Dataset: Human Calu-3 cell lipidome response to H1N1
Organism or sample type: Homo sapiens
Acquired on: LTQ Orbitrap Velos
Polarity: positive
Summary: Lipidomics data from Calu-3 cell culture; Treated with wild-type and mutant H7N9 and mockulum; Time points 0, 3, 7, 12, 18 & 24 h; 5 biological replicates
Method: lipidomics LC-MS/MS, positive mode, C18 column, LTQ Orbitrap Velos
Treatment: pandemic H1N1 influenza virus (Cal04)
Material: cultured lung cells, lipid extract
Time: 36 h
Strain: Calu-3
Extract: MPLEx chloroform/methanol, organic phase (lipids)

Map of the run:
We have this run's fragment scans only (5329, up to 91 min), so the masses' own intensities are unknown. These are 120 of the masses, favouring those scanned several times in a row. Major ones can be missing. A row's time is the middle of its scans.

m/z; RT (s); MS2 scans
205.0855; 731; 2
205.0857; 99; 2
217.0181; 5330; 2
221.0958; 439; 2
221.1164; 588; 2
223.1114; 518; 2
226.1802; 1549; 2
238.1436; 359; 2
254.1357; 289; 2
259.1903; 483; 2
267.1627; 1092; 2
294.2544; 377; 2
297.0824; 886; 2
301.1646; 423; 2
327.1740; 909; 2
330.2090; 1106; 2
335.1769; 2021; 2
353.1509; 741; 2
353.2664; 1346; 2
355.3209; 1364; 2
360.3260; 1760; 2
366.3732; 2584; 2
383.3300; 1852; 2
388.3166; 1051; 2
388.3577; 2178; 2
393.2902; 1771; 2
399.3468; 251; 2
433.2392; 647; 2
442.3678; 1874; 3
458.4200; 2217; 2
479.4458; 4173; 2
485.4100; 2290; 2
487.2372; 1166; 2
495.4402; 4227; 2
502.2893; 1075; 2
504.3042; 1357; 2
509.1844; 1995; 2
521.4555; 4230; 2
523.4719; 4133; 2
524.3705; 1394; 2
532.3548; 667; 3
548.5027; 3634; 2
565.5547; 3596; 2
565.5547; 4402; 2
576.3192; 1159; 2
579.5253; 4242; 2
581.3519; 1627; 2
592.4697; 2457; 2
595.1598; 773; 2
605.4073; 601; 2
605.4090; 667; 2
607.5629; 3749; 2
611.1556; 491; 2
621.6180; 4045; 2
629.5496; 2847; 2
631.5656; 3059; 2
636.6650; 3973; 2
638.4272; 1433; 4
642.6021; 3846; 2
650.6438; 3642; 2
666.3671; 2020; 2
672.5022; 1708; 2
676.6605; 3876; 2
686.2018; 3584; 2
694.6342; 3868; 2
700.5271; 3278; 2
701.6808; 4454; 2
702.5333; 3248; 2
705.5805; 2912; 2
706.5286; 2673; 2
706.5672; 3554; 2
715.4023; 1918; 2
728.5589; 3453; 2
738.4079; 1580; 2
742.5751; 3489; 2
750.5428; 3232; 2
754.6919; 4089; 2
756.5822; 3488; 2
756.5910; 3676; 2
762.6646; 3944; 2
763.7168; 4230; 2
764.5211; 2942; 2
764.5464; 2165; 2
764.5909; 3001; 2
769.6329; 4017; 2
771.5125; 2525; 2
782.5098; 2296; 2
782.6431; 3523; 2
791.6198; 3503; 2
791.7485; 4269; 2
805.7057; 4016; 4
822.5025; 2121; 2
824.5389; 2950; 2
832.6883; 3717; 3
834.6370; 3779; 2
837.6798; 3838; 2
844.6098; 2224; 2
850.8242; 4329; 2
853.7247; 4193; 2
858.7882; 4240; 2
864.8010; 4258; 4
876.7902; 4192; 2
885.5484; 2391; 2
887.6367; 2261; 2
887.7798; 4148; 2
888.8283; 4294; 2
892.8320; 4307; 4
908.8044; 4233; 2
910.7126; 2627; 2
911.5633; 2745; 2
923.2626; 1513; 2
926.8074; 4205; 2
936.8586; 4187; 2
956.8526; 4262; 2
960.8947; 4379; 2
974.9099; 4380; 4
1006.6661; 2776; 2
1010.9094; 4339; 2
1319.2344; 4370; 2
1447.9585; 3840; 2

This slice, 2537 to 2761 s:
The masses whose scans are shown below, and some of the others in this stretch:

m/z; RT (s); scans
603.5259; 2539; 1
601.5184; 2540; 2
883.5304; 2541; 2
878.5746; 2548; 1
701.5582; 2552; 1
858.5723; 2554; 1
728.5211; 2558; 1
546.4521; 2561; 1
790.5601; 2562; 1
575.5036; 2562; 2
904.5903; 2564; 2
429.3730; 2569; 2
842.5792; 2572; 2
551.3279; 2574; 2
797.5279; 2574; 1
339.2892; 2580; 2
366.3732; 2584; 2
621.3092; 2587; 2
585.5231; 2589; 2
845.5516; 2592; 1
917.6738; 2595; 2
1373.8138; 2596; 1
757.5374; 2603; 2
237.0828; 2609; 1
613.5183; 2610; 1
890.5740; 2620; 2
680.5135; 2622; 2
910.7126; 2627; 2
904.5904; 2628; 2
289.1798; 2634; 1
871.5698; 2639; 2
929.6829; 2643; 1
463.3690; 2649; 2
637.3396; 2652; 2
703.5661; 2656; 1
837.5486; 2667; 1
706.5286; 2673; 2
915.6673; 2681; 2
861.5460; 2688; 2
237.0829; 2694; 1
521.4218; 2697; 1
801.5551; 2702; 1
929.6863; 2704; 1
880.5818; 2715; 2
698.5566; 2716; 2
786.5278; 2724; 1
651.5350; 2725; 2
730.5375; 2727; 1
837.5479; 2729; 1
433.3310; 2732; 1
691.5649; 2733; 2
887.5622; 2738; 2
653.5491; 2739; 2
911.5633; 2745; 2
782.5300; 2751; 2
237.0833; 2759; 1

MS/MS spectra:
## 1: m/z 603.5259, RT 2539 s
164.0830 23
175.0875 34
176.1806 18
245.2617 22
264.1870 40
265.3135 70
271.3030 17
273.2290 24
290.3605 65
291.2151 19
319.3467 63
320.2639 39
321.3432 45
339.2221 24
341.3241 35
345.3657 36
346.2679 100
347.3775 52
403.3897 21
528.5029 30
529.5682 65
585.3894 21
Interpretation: Ion formula probably C39H69O4+. What was isolated is the M+2 isotope of that ion.

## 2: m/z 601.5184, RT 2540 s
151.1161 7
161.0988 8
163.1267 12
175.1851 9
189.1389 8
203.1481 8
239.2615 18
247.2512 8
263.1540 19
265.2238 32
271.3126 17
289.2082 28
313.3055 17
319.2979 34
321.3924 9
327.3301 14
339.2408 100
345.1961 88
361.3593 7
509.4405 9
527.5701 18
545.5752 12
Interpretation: Ion formula C39H69O4+; adduct and structure open. This scan alone may not settle the call.

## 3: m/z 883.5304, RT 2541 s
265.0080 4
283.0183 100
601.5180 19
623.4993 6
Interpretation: Likely formula C45H81O13P ([M+Na]+, ion C45H81NaO13P+). Confidence 0.97. Class: Glycerophospholipids.
Assigned peaks: 283.0183 C6H13NaO9P+

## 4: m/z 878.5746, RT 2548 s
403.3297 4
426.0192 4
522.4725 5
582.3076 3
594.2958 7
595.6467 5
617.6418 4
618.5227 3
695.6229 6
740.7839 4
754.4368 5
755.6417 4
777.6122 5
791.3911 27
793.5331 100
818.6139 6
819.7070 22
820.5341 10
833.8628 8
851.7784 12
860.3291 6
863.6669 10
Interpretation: Ion formula probably C45H85NO13P+. Another ion of the same compound would help confirm this.

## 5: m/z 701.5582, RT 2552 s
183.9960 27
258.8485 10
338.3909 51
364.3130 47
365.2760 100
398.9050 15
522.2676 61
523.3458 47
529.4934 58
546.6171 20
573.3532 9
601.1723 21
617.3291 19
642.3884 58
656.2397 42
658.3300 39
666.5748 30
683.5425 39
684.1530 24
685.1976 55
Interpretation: Ion formula probably C39H78N2O6P+. This scan alone may not settle the call.

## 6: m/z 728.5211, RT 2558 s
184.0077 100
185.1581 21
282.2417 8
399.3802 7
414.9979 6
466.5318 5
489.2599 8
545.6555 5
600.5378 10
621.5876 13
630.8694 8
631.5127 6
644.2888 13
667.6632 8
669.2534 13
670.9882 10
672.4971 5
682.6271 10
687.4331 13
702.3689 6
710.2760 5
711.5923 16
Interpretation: Ion formula probably C40H75NO8P+.

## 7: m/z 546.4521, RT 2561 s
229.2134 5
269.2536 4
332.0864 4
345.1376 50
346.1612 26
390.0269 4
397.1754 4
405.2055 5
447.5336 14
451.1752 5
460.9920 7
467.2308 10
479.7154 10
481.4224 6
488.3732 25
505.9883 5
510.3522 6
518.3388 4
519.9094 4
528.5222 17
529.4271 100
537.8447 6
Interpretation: Ion formula probably C34H60NO4+.

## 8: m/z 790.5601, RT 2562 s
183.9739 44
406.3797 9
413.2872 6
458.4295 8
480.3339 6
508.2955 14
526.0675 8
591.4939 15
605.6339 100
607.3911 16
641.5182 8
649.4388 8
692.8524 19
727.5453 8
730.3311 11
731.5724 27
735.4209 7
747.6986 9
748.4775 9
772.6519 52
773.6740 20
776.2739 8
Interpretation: Ion formula probably C42H81NO10P+. This scan alone may not settle the call. Much of the strong signal is not assigned to this ion.

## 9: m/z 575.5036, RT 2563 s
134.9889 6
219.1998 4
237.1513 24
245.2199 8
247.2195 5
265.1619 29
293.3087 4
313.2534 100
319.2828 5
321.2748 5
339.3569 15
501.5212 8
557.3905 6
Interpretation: Likely formula C37H68O5 ([M+H-H2O]+, ion C37H67O4+). Confidence 0.88. Class: Glycerolipids. This scan alone may not settle the call.
Assigned peaks: 313.2534 C22H33O+; 319.2828 C18H39O4+

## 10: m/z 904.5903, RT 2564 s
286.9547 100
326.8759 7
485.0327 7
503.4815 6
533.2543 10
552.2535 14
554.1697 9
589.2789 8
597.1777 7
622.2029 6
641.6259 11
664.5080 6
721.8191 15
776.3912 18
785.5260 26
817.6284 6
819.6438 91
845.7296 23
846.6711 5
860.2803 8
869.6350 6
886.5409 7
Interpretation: Ion formula probably C47H87NO13P+. Much of the strong signal is not assigned to this ion.

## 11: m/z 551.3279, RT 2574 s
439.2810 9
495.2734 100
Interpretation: Ion formula C34H48O4P+; adduct and structure open. This scan alone may not settle the call. Much of the strong signal is not assigned to this ion.

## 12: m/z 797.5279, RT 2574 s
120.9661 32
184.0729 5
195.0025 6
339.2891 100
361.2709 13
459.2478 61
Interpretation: Ion formula probably C42H79NaO10P+.
Assigned peaks: 195.0025 C3H9NaO6P+; 339.2891 C21H39O3+; 361.2709 C21H38NaO3+

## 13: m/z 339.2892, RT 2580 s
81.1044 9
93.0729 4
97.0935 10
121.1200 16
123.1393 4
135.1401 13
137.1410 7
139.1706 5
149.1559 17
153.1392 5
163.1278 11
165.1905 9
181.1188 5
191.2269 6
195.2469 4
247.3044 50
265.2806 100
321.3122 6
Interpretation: Ion formula C21H39O3+; adduct and structure open. This scan alone may not settle the call.

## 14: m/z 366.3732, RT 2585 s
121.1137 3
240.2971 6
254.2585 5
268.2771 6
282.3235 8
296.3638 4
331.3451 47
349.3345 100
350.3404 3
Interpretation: Ion formula probably C24H48NO+.

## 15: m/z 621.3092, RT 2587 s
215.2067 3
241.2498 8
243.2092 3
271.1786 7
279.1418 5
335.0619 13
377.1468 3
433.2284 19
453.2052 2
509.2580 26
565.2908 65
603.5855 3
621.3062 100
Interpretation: Ion formula C33H51O7P2+; adduct and structure open. This scan alone may not settle the call.

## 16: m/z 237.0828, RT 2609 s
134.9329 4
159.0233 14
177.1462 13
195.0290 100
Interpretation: Likely inorganic or metal-containing ion. This scan alone may not settle the call. Confidence 0.91.

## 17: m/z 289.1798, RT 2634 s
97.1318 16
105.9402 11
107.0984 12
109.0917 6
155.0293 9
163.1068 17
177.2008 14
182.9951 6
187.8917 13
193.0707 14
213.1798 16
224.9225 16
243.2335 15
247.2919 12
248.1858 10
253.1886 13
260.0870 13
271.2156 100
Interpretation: Ion formula C18H25O3+; adduct and structure open. This scan alone may not settle the call. Much of the strong signal is not assigned to this ion.

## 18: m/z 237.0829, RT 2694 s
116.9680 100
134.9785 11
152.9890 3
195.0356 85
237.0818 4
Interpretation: Likely inorganic or metal-containing ion. Confidence 0.93.

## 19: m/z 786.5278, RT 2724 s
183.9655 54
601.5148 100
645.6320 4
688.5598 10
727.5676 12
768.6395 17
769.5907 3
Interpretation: PS 36:3, C42H76NO10P, [M+H]+; phosphatidylserine by its class-specific fragments.

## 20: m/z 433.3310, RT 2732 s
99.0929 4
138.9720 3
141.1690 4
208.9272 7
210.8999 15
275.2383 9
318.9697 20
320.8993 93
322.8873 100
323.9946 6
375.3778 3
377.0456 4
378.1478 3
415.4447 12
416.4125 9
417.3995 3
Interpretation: Ion formula probably C27H45O4+. Much of the strong signal is not assigned to this ion.

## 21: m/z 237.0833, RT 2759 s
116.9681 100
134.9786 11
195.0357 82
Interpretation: Likely inorganic or metal-containing ion. Confidence 0.93.

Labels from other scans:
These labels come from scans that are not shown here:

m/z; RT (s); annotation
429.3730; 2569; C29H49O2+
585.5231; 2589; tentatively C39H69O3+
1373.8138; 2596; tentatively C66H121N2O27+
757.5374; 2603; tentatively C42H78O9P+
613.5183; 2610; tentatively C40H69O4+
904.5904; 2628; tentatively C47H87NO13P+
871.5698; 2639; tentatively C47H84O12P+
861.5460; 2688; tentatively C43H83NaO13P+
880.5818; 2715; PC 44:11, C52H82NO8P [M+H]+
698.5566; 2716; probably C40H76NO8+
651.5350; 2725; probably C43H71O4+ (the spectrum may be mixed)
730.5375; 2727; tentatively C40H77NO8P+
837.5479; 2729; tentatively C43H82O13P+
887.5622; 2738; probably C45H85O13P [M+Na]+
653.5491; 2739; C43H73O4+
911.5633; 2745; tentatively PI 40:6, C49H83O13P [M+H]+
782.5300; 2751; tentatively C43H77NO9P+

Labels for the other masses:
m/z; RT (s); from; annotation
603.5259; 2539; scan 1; perhaps an isotope peak of C39H69O4+
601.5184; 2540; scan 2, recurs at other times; probably C39H69O4+ (perhaps background, or a peak's tail)
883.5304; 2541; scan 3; probably C45H81O13P [M+Na]+
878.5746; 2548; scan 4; tentatively C45H85NO13P+
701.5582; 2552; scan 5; tentatively C39H78N2O6P+
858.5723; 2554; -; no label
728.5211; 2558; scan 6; tentatively C40H75NO8P+
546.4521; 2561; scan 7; tentatively C34H60NO4+
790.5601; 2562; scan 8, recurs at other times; tentatively C42H81NO10P+ (the spectrum may be mixed) (perhaps background, or a peak's tail)
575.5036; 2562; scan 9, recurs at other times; probably C37H68O5 [M+H-H2O]+ (perhaps background, or a peak's tail)
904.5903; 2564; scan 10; tentatively C47H87NO13P+ (the spectrum may be mixed)
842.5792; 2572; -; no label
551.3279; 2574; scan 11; probably C34H48O4P+ (the spectrum may be mixed)
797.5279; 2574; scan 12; tentatively C42H79NaO10P+
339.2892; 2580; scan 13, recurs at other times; probably C21H39O3+ (perhaps background, or a peak's tail)
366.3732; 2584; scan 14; tentatively C24H48NO+
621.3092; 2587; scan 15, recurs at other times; probably C33H51O7P2+ (perhaps background, or a peak's tail)
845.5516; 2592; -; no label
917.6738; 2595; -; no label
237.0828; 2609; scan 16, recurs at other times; probably an inorganic or metal-containing ion (perhaps background, or a peak's tail)
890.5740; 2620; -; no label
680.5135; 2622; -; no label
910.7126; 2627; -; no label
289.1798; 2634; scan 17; probably C18H25O3+ (the spectrum may be mixed)
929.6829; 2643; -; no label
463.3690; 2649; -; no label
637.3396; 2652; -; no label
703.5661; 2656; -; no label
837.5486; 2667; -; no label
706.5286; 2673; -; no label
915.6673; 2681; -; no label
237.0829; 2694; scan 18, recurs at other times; probably an inorganic or metal-containing ion (perhaps background, or a peak's tail)
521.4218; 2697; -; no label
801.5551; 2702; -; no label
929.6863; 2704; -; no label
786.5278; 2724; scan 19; PS 36:3, C42H76NO10P [M+H]+
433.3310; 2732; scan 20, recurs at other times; tentatively C27H45O4+ (the spectrum may be mixed) (perhaps background, or a peak's tail)
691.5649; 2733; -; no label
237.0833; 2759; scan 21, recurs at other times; probably an inorganic or metal-containing ion (perhaps background, or a peak's tail)